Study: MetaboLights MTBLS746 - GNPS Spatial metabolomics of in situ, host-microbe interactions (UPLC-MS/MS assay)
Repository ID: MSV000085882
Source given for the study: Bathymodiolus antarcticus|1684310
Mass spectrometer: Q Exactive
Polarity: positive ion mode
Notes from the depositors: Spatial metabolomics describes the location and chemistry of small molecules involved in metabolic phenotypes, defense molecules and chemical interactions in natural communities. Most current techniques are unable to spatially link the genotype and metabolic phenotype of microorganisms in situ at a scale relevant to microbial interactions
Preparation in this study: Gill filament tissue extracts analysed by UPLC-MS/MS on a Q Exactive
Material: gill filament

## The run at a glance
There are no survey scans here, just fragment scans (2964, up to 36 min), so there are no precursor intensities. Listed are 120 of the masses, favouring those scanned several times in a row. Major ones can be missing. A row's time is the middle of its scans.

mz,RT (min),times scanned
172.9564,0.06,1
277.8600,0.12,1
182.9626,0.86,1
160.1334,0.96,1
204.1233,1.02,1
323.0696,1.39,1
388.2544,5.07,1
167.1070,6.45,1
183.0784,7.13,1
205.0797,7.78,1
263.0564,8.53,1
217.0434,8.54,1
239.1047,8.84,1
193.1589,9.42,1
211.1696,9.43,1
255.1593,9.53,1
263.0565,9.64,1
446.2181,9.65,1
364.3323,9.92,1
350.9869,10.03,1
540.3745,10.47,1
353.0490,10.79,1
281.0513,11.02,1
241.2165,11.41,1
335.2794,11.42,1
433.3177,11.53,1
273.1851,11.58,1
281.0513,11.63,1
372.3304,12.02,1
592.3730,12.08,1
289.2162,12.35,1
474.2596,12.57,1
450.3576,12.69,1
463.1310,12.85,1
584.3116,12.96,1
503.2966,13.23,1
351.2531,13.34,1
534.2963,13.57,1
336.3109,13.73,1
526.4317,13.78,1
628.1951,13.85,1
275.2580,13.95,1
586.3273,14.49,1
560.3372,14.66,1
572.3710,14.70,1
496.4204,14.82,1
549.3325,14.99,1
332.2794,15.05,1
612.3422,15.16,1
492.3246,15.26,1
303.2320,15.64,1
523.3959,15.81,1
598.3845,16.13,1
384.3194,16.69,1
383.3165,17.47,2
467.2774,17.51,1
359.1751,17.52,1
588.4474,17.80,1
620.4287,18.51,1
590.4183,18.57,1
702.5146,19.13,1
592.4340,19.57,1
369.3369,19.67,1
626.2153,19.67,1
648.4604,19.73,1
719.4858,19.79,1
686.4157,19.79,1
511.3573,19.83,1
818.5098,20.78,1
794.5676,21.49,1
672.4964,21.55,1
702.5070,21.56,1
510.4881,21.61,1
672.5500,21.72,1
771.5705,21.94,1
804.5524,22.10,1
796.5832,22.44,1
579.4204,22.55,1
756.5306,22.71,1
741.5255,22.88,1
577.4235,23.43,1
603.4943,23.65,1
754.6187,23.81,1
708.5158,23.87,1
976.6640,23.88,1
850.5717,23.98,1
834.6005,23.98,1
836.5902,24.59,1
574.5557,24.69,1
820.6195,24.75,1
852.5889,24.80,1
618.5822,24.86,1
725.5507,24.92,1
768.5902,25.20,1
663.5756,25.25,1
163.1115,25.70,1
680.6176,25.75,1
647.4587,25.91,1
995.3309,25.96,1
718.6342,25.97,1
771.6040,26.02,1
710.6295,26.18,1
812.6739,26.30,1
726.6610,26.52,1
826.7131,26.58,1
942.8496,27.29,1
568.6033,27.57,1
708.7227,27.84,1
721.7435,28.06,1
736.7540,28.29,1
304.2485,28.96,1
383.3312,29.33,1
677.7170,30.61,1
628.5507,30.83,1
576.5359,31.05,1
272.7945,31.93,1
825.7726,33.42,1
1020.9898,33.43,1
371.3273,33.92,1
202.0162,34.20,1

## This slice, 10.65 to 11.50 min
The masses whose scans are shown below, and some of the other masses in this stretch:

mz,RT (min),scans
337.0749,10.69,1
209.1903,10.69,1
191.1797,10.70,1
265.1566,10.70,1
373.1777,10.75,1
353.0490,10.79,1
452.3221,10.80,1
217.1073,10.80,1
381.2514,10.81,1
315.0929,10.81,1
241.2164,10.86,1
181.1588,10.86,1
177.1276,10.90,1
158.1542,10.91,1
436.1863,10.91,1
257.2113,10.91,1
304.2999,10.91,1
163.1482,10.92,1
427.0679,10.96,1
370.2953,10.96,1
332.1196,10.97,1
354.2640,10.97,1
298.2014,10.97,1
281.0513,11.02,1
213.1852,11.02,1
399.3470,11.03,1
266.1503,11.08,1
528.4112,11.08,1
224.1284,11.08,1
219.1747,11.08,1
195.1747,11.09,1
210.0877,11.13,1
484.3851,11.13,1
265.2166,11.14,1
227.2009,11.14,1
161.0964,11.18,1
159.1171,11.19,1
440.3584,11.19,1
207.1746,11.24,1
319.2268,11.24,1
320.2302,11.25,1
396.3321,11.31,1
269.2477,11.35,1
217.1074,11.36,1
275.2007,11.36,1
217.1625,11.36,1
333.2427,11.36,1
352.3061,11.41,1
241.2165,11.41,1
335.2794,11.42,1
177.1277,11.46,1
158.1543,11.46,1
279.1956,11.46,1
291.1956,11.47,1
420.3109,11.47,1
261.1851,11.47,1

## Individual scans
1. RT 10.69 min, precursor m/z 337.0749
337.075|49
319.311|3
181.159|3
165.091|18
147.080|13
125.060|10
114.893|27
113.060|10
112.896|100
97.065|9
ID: Fragments with one fitting formula: 125.060 C7H9O2+, 113.060 C6H9O2+, 97.065 C6H9O+. No confident formula. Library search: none.

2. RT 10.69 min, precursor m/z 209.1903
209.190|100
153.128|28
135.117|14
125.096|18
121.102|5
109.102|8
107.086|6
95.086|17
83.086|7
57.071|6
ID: Composition C14H25O+; not identified further. Confidence 1.00.
Annotated peaks:
- 57.071 C4H9+ loss of C10H16O
- 83.086 C6H11+ loss of C8H14O
- 95.086 C7H11+ loss of C7H14O
- 107.086 C8H11+ loss of C6H14O
- 109.102 C8H13+ loss of C6H12O
- 121.102 C9H13+ loss of C5H12O
- 125.096 C8H13O+ loss of C6H12
- 135.117 C10H15+ loss of C4H10O
- 153.128 C10H17O+ loss of C4H8
- 209.190 precursor

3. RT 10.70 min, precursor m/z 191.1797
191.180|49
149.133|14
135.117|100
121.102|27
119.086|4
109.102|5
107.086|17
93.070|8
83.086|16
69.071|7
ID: Composition C14H23+; not identified further. Confidence 1.00.
Annotated peaks:
- 69.071 C5H9+ loss of C9H14
- 83.086 C6H11+ loss of C8H12
- 93.070 C7H9+ loss of C7H14
- 107.086 C8H11+ loss of C6H12
- 109.102 C8H13+ loss of C6H10
- 119.086 C9H11+ loss of C5H12
- 121.102 C9H13+ loss of C5H10
- 135.117 C10H15+ loss of C4H8
- 149.133 C11H17+ loss of C3H6
- 191.180 precursor

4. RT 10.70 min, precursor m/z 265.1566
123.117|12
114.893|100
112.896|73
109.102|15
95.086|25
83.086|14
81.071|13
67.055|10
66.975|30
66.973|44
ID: Ion formula probably C14H26KO2+. Another ion of the same compound would help confirm this.

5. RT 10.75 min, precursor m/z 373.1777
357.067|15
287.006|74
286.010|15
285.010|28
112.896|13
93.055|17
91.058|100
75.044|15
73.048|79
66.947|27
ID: Fragments with one fitting formula: 93.055 C3H9O3+, 75.044 C3H7O2+. No confident formula. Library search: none.

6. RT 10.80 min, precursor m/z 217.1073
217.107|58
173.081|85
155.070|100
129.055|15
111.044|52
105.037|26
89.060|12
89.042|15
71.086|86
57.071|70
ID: Ion formula probably C10H17O5+. Confidence 0.79.
Annotated peaks:
- 57.071 C4H9+ loss of C6H8O5
- 71.086 C5H11+ loss of C5H6O5
- 89.060 C4H9O2+ loss of C6H8O3
- 111.044 C6H7O2+ loss of C4H10O3
- 129.055 C6H9O3+ loss of C4H8O2
- 155.070 C8H11O3+ loss of C2H6O2
- 173.081 C8H13O4+ loss of C2H4O
- 217.107 precursor

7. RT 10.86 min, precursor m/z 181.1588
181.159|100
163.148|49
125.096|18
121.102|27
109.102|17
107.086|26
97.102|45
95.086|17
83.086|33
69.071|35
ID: Composition C12H21O+; not identified further. Confidence 1.00.
Annotated peaks:
- 69.071 C5H9+ loss of C7H12O
- 83.086 C6H11+ loss of C6H10O
- 95.086 C7H11+ loss of C5H10O
- 97.102 C7H13+ loss of C5H8O
- 107.086 C8H11+ loss of C4H10O
- 109.102 C8H13+ loss of C4H8O
- 121.102 C9H13+ loss of C3H8O
- 125.096 C8H13O+ loss of C4H8
- 163.148 C12H19+ loss of H2O
- 181.159 precursor

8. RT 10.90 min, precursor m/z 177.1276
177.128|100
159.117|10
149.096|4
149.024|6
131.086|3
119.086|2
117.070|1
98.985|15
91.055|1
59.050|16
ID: Composition C12H17O+; not identified further. May be an in-source fragment. Confidence 0.98.
Annotated peaks:
- 59.050 C3H7O+ loss of C9H10
- 91.055 C7H7+ loss of C5H10O
- 117.070 C9H9+ loss of C3H8O
- 119.086 C9H11+ loss of C3H6O
- 131.086 C10H11+ loss of C2H6O
- 149.096 C10H13O+ loss of C2H4
- 159.117 C12H15+ loss of H2O
- 177.128 precursor

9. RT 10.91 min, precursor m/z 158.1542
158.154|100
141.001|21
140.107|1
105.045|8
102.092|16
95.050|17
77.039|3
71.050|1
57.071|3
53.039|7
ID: C9H20NO+; most likely C9H19NO as [M+H]+. No structure assigned.

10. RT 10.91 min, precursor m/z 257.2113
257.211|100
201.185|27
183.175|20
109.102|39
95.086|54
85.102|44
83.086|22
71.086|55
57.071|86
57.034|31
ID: Composition C15H29O3+; not identified further. Confidence 1.00. Class: Glycerolipids.
Annotated peaks:
- 57.034 C3H5O+
- 57.071 C4H9+
- 71.086 C5H11+ loss of C10H18O3
- 83.086 C6H11+ loss of C9H18O3
- 85.102 C6H13+ loss of C9H16O3
- 95.086 C7H11+ loss of C8H18O3
- 109.102 C8H13+ loss of C7H16O3
- 183.175 C12H23O+ loss of C3H6O2
- 201.185 C12H25O2+ loss of C3H4O
- 257.211 precursor

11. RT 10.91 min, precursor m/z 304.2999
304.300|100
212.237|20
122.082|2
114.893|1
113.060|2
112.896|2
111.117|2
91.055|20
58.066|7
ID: Benzododecinium, CCCCCCCCCCCC[N+](C)(C)Cc1ccccc1 or a close isomer (C21H38N, [M]+). Confidence 0.94. Class: Benzene and substituted derivatives.
Annotated peaks:
- 58.066 C3H8N+
- 91.055 C7H7+
- 111.117 C8H15+ loss of C13H23N
- 212.237 C14H30N+ loss of C7H8
- 304.300 precursor

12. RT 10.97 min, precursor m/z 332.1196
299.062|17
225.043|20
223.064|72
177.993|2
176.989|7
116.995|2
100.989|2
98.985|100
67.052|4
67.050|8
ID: Reads as siloxane background ion. Confidence 0.95.

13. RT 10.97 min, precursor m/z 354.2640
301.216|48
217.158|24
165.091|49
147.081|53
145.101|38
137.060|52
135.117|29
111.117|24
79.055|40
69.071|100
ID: C20H36NO4+; most likely C20H32O4 as [M+NH4]+. No structure assigned. Confidence 0.95.
Annotated peaks:
- 69.071 C5H9+
- 79.055 C6H7+
- 111.117 C8H15+
- 135.117 C10H15+
- 137.060 C8H9O2+
- 145.101 C11H13+
- 147.081 C10H11O+
- 165.091 C10H13O2+ loss of C10H23NO2

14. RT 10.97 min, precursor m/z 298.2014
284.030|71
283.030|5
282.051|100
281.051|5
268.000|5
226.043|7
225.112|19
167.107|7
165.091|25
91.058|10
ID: Ion formula probably C16H28NO4+. Some main peaks are unassigned, so the spectrum may be mixed.

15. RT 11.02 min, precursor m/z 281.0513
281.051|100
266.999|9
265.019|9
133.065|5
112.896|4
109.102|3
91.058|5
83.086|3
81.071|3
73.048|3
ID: No confident formula. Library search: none.

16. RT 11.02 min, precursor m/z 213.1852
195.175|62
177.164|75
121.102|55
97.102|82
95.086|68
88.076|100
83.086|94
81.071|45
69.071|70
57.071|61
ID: C13H25O2+; most likely C13H24O2 as [M+H]+. No structure assigned. Confidence 0.88.
Annotated peaks:
- 57.071 C4H9+ loss of C9H16O2
- 69.071 C5H9+ loss of C8H16O2
- 81.071 C6H9+ loss of C7H16O2
- 83.086 C6H11+ loss of C7H14O2
- 95.086 C7H11+ loss of C6H14O2
- 97.102 C7H13+ loss of C6H12O2
- 177.164 C13H21+ loss of 2 H2O
- 195.175 C13H23O+ loss of H2O

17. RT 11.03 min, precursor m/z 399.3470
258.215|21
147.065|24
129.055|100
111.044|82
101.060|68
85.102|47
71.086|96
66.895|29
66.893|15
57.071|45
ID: C24H47O4+; most likely C24H46O4 as [M+H]+. No structure assigned. Confidence 0.98. Class: Fatty Acyls.
Annotated peaks:
- 57.071 C4H9+
- 71.086 C5H11+
- 85.102 C6H13+
- 101.060 C5H9O2+
- 111.044 C6H7O2+
- 129.055 C6H9O3+
- 147.065 C6H11O4+
Possible structures for C24H46O4 [M+H]+ (probability):
- bis(7-methyloctyl) hexanedioate, CC(C)CCCCCCOC(=O)CCCCC(=O)OCCCCCCC(C)C (16%)
- dinonyl hexanedioate, CCCCCCCCCOC(=O)CCCCC(=O)OCCCCCCCCC (3%)
- none of these (81%)

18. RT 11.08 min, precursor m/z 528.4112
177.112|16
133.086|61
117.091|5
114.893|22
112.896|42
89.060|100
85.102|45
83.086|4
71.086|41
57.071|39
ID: [M+NH4]+ of C26H54O9; a weak lead is CCCCCCCCCCOCCOCCOCCOCCOCCOCCOCCOCCO or something close to it. Confidence 0.69. Class: Organooxygen compounds.
Annotated peaks:
- 57.071 C4H9+
- 71.086 C5H11+
- 83.086 C6H11+
- 85.102 C6H13+
- 89.060 C4H9O2+
- 117.091 C6H13O2+
- 133.086 C6H13O3+
- 177.112 C8H17O4+

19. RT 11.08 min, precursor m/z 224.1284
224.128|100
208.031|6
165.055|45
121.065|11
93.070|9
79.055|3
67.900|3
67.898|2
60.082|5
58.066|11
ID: Composition C12H18NO3+; not identified further. Confidence 0.99.
Annotated peaks:
- 58.066 C3H8N+ loss of C9H10O3
- 60.082 C3H10N+ loss of C9H8O3
- 79.055 C6H7+ loss of C6H11NO3
- 93.070 C7H9+ loss of C5H9NO3
- 121.065 C8H9O+ loss of C4H9NO2
- 165.055 C9H9O3+ loss of C3H9N
- 224.128 precursor

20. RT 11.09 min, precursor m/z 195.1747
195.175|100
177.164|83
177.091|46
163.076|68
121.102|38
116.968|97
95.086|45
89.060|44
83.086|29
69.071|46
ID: Comes out with scan 16, and together they fit one molecule, C13H24O2, as [M+H]+ there and [M+H-H2O]+ here. The ion is then C13H23O+.
Annotated peaks:
- 69.071 C5H9+ loss of C8H14O
- 83.086 C6H11+ loss of C7H12O
- 95.086 C7H11+ loss of C6H12O
- 121.102 C9H13+ loss of C4H10O
- 177.164 C13H21+ loss of H2O
- 195.175 precursor

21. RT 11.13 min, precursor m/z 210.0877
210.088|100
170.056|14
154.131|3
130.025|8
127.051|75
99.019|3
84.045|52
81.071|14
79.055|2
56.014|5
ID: Composition C9H12N3O3+; not identified further. Confidence 0.95.
Annotated peaks:
- 56.014 C2H2NO+ loss of C7H10N2O2
- 81.071 C6H9+ loss of C3H3N3O3
- 84.045 C4H6NO+ loss of C5H6N2O2
- 99.019 C3H3N2O2+ loss of C6H9NO
- 127.051 C5H7N2O2+ loss of C4H5NO
- 130.025 C3H4N3O3+ loss of C6H8
- 170.056 C6H8N3O3+ loss of C3H4
- 210.088 precursor

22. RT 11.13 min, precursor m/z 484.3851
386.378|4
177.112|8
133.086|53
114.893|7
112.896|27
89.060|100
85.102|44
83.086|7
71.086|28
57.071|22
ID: [M+NH4]+ of C24H50O8; a weak lead is CCCCCCCCCCOCCOCCOCCOCCOCCOCCOCCO or something close to it. Confidence 0.65. Class: Organooxygen compounds.
Annotated peaks:
- 57.071 C4H9+
- 71.086 C5H11+
- 83.086 C6H11+
- 85.102 C6H13+
- 89.060 C4H9O2+
- 133.086 C6H13O3+
- 177.112 C8H17O4+

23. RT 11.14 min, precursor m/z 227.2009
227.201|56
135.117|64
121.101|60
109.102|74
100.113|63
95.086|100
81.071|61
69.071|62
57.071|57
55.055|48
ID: C14H27O2+; most likely C14H26O2 as [M+H]+. No structure assigned. Confidence 0.93.
Annotated peaks:
- 55.055 C4H7+ loss of C10H20O2
- 57.071 C4H9+ loss of C10H18O2
- 69.071 C5H9+ loss of C9H18O2
- 81.071 C6H9+ loss of C8H18O2
- 95.086 C7H11+ loss of C7H16O2
- 109.102 C8H13+ loss of C6H14O2
- 121.101 C9H13+
- 227.201 precursor

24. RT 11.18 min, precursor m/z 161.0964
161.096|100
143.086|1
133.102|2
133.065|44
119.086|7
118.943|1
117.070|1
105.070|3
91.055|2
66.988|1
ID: Composition C11H13O+; not identified further. Confidence 1.00.
Annotated peaks:
- 91.055 C7H7+ loss of C4H6O
- 105.070 C8H9+ loss of C3H4O
- 119.086 C9H11+ loss of C2H2O
- 133.065 C9H9O+ loss of C2H4
- 133.102 C10H13+ loss of CO
- 161.096 precursor

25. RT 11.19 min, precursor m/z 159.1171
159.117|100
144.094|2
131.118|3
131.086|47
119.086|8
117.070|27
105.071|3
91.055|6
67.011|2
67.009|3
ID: Composition C12H15+; not identified further. Confidence 1.00.
Annotated peaks:
- 91.055 C7H7+ loss of C5H8
- 105.071 C8H9+ loss of C4H6
- 117.070 C9H9+ loss of C3H6
- 119.086 C9H11+ loss of C3H4
- 131.086 C10H11+ loss of C2H4
- 159.117 precursor

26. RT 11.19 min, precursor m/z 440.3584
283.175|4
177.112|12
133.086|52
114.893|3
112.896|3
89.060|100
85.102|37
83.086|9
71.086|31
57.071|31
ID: [M+NH4]+ of C22H46O7; a weak lead is CCCCCCCCCCOCCOCCOCCOCCOCCOCCO or something close to it. Confidence 0.63. Class: Organooxygen compounds.
Annotated peaks:
- 57.071 C4H9+
- 71.086 C5H11+
- 83.086 C6H11+
- 85.102 C6H13+
- 89.060 C4H9O2+
- 133.086 C6H13O3+
- 177.112 C8H17O4+

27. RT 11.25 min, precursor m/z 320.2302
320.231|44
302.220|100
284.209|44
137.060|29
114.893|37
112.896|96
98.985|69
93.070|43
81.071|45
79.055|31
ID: Composition C20H31O3+; not identified further. The selected precursor is its M+1 isotope peak.

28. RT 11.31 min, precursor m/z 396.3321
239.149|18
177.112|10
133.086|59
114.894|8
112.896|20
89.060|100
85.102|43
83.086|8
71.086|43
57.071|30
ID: [M+NH4]+ of C20H42O6; a weak lead is 2-[2-[2-[2-(2-decoxyethoxy)ethoxy]ethoxy]ethoxy]ethanol, CCCCCCCCCCOCCOCCOCCOCCOCCO or something close to it. Confidence 0.51. Class: Organooxygen compounds.
Annotated peaks:
- 57.071 C4H9+
- 71.086 C5H11+
- 83.086 C6H11+
- 85.102 C6H13+
- 89.060 C4H9O2+
- 133.086 C6H13O3+
- 177.112 C8H17O4+
- 239.149 C10H23O6+ loss of C10H23N

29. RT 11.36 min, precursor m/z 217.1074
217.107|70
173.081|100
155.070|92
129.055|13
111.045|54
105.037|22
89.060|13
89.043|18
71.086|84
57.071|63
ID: Ion formula probably C10H17O5+. Confidence 0.73.
Annotated peaks:
- 57.071 C4H9+ loss of C6H8O5
- 71.086 C5H11+ loss of C5H6O5
- 89.060 C4H9O2+ loss of C6H8O3
- 111.045 C6H7O2+ loss of C4H10O3
- 129.055 C6H9O3+ loss of C4H8O2
- 155.070 C8H11O3+ loss of C2H6O2
- 173.081 C8H13O4+ loss of C2H4O
- 217.107 precursor

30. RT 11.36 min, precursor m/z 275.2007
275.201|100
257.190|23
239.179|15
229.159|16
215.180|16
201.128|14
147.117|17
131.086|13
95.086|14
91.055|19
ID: Composition C18H27O2+; not identified further. Confidence 1.00.
Annotated peaks:
- 91.055 C7H7+ loss of C11H20O2
- 95.086 C7H11+ loss of C11H16O2
- 131.086 C10H11+ loss of C8H16O2
- 147.117 C11H15+ loss of C7H12O2
- 201.128 C14H17O+ loss of C4H10O
- 215.180 C16H23+ loss of C2H4O2
- 229.159 C16H21O+ loss of C2H6O
- 239.179 C18H23+ loss of 2 H2O
- 275.201 precursor

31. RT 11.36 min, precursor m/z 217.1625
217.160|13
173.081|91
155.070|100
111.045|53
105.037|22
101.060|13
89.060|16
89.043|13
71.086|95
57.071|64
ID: Fragments with one fitting formula: 71.086 C5H11+. No confident formula. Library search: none.

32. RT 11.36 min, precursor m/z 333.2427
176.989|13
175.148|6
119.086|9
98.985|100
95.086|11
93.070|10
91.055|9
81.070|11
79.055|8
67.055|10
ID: Composition C21H33O3+; not identified further. Some main peaks are unassigned, so the spectrum may be mixed.

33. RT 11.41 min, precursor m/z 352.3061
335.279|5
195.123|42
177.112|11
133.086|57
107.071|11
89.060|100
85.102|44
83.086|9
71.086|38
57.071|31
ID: C18H42NO5+; most likely C18H38O5 as [M+NH4]+. No structure assigned. Confidence 0.98. Class: Organooxygen compounds.
Annotated peaks:
- 57.071 C4H9+
- 71.086 C5H11+
- 83.086 C6H11+
- 85.102 C6H13+
- 107.071 C4H11O3+
- 195.123 C8H19O5+ loss of C10H23N
Possible structures for C18H38O5 [M+NH4]+ (probability):
- 2-[2-[2-(2-decoxyethoxy)ethoxy]ethoxy]ethanol, CCCCCCCCCCOCCOCCOCCOCCO (44%)
- 2-[2-[2-[2-(8-methylnonoxy)ethoxy]ethoxy]ethoxy]ethanol, CC(C)CCCCCCCOCCOCCOCCOCCO (4%)
- none of these (52%)

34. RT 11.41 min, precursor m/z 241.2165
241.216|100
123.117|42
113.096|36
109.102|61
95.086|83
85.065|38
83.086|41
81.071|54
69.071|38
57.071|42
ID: Composition C15H29O2+; not identified further. Confidence 0.99.
Annotated peaks:
- 57.071 C4H9+ loss of C11H20O2
- 69.071 C5H9+ loss of C10H20O2
- 81.071 C6H9+ loss of C9H20O2
- 83.086 C6H11+ loss of C9H18O2
- 85.065 C5H9O+ loss of C10H20O
- 95.086 C7H11+ loss of C8H18O2
- 109.102 C8H13+ loss of C7H16O2
- 113.096 C7H13O+ loss of C8H16O
- 123.117 C9H15+ loss of C6H14O2
- 241.216 precursor

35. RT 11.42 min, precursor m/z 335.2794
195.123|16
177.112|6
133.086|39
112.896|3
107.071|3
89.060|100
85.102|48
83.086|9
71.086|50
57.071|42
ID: Appears at about the same time as scan 33, and together they fit one molecule, C18H38O5, as [M+NH4]+ there and [M+H]+ here. [M+H]+ of C18H38O5; a weak lead is 2-[2-[2-(2-decoxyethoxy)ethoxy]ethoxy]ethanol, CCCCCCCCCCOCCOCCOCCOCCO or something close to it. Confidence 0.70. Class: Organooxygen compounds.
Annotated peaks:
- 57.071 C4H9+
- 71.086 C5H11+
- 83.086 C6H11+
- 85.102 C6H13+
- 195.123 C8H19O5+ loss of C10H20

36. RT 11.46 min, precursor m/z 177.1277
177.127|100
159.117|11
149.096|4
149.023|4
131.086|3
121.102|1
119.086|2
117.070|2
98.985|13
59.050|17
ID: Composition C12H17O+; not identified further. Confidence 0.98.
Annotated peaks:
- 59.050 C3H7O+ loss of C9H10
- 117.070 C9H9+ loss of C3H8O
- 119.086 C9H11+ loss of C3H6O
- 121.102 C9H13+ loss of C3H4O
- 131.086 C10H11+ loss of C2H6O
- 149.096 C10H13O+ loss of C2H4
- 159.117 C12H15+ loss of H2O
- 177.127 precursor

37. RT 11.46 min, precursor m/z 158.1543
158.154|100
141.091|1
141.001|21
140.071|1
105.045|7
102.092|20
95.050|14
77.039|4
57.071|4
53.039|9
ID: C9H20NO+; most likely C9H19NO as [M+H]+. No structure assigned.

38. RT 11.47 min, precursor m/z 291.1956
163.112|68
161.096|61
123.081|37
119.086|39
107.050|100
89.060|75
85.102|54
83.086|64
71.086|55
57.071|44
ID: Composition C18H27O3+; not identified further. Confidence 0.99.
Annotated peaks:
- 57.071 C4H9+
- 71.086 C5H11+
- 83.086 C6H11+
- 85.102 C6H13+
- 107.050 C7H7O+ loss of C11H20O2
- 119.086 C9H11+ loss of C9H16O3
- 123.081 C8H11O+ loss of C10H16O2
- 161.096 C11H13O+ loss of C7H14O2
- 163.112 C11H15O+ loss of C7H12O2

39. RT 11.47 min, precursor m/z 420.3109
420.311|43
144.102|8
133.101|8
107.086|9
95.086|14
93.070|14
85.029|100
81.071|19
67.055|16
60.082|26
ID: Composition C25H42NO4+; not identified further. Confidence 1.00. Class: Fatty Acyls.
Annotated peaks:
- 60.082 C3H10N+
- 67.055 C5H7+
- 81.071 C6H9+
- 85.029 C4H5O2+
- 93.070 C7H9+
- 95.086 C7H11+
- 107.086 C8H11+
- 133.101 C10H13+
- 144.102 C7H14NO2+
- 420.311 precursor

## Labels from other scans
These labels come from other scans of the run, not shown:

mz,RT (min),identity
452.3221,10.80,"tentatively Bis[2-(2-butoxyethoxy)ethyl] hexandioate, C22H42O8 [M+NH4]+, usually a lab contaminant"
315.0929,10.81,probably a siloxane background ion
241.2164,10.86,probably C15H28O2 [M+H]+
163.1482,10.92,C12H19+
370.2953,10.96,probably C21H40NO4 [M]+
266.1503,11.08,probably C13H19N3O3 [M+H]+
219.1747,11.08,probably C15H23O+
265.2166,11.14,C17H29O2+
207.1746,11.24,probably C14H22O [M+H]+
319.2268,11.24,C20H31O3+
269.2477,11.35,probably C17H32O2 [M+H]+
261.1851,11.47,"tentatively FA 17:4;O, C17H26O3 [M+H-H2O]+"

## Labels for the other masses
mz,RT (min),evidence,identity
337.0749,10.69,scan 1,unassigned
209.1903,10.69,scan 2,C14H25O+
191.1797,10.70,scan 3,C14H23+
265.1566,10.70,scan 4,tentatively C14H26KO2+
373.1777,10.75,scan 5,unassigned
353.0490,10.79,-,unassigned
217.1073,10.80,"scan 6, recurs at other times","tentatively C10H17O5+ (perhaps background, or a peak's tail)"
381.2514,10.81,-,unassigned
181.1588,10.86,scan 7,C12H21O+
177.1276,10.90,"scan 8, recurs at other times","C12H17O+ (perhaps background, or a peak's tail)"
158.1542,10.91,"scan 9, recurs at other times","probably C9H19NO [M+H]+ (perhaps background, or a peak's tail)"
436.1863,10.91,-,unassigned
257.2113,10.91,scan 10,C15H29O3+
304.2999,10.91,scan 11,"Benzododecinium or an isomer, C21H38N [M]+, usually a lab contaminant"
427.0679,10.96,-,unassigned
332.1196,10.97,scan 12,probably a siloxane background ion
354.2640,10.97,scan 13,probably C20H32O4 [M+NH4]+
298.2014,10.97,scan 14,tentatively C16H28NO4+ (the spectrum may be mixed)
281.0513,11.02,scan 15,unassigned
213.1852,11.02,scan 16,probably C13H24O2 [M+H]+
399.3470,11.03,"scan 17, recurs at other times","probably C24H46O4 [M+H]+ (perhaps background, or a peak's tail)"
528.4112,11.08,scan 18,"tentatively CCCCCCCCCCOCCOCCOCCOCCOCCOCCOCCOCCO or an isomer, C26H54O9 [M+NH4]+, usually a lab contaminant"
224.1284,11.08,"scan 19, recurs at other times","C12H18NO3+ (perhaps background, or a peak's tail)"
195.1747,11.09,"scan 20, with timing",probably [M+H-H2O]+ of the molecule that gives 213.1852 (C13H24O2)
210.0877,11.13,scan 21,C9H12N3O3+
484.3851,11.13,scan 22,"tentatively CCCCCCCCCCOCCOCCOCCOCCOCCOCCOCCO or an isomer, C24H50O8 [M+NH4]+, usually a lab contaminant"
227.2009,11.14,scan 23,probably C14H26O2 [M+H]+
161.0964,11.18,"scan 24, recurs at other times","C11H13O+ (perhaps background, or a peak's tail)"
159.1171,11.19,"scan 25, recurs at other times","C12H15+ (perhaps background, or a peak's tail)"
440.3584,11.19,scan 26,"tentatively CCCCCCCCCCOCCOCCOCCOCCOCCOCCO or an isomer, C22H46O7 [M+NH4]+, usually a lab contaminant"
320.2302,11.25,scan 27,perhaps an isotope peak of C20H31O3+
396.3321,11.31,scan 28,"tentatively 2-[2-[2-[2-(2-decoxyethoxy)ethoxy]ethoxy]ethoxy]ethanol or an isomer, C20H42O6 [M+NH4]+, usually a lab contaminant"
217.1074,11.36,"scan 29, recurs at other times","tentatively C10H17O5+ (perhaps background, or a peak's tail)"
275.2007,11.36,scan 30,C18H27O2+
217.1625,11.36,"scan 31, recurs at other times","unassigned (perhaps background, or a peak's tail)"
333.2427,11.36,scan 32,probably C21H33O3+ (the spectrum may be mixed)
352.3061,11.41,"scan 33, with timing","probably [M+NH4]+ of the molecule that gives 335.2794 (C18H38O5), usually a lab contaminant"
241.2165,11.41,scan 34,C15H29O2+
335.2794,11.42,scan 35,"tentatively 2-[2-[2-(2-decoxyethoxy)ethoxy]ethoxy]ethanol or an isomer, C18H38O5 [M+H]+, usually a lab contaminant"
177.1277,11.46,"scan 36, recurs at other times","C12H17O+ (perhaps background, or a peak's tail)"
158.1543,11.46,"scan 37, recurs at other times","probably C9H19NO [M+H]+ (perhaps background, or a peak's tail)"
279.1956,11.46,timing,probably [M+H]+ of the molecule that gives 261.1851 (tentatively FA 17:4;O)
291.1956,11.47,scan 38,C18H27O3+
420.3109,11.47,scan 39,C25H42NO4+

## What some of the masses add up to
- At 11.02 min, 2 masses probably come from one molecule, C13H24O2: 213.1852 [M+H]+ and 195.1747 [M+H-H2O]+.
- At 11.42 min, 2 masses probably come from one molecule, tentatively 2-[2-[2-(2-decoxyethoxy)ethoxy]ethoxy]ethanol or an isomer (C18H38O5), usually a lab contaminant: 335.2794 [M+H]+ and 352.3061 [M+NH4]+.
- At 11.47 min, 2 masses probably come from one molecule, tentatively FA 17:4;O (C17H26O3): 261.1851 [M+H-H2O]+ and 279.1956 [M+H]+.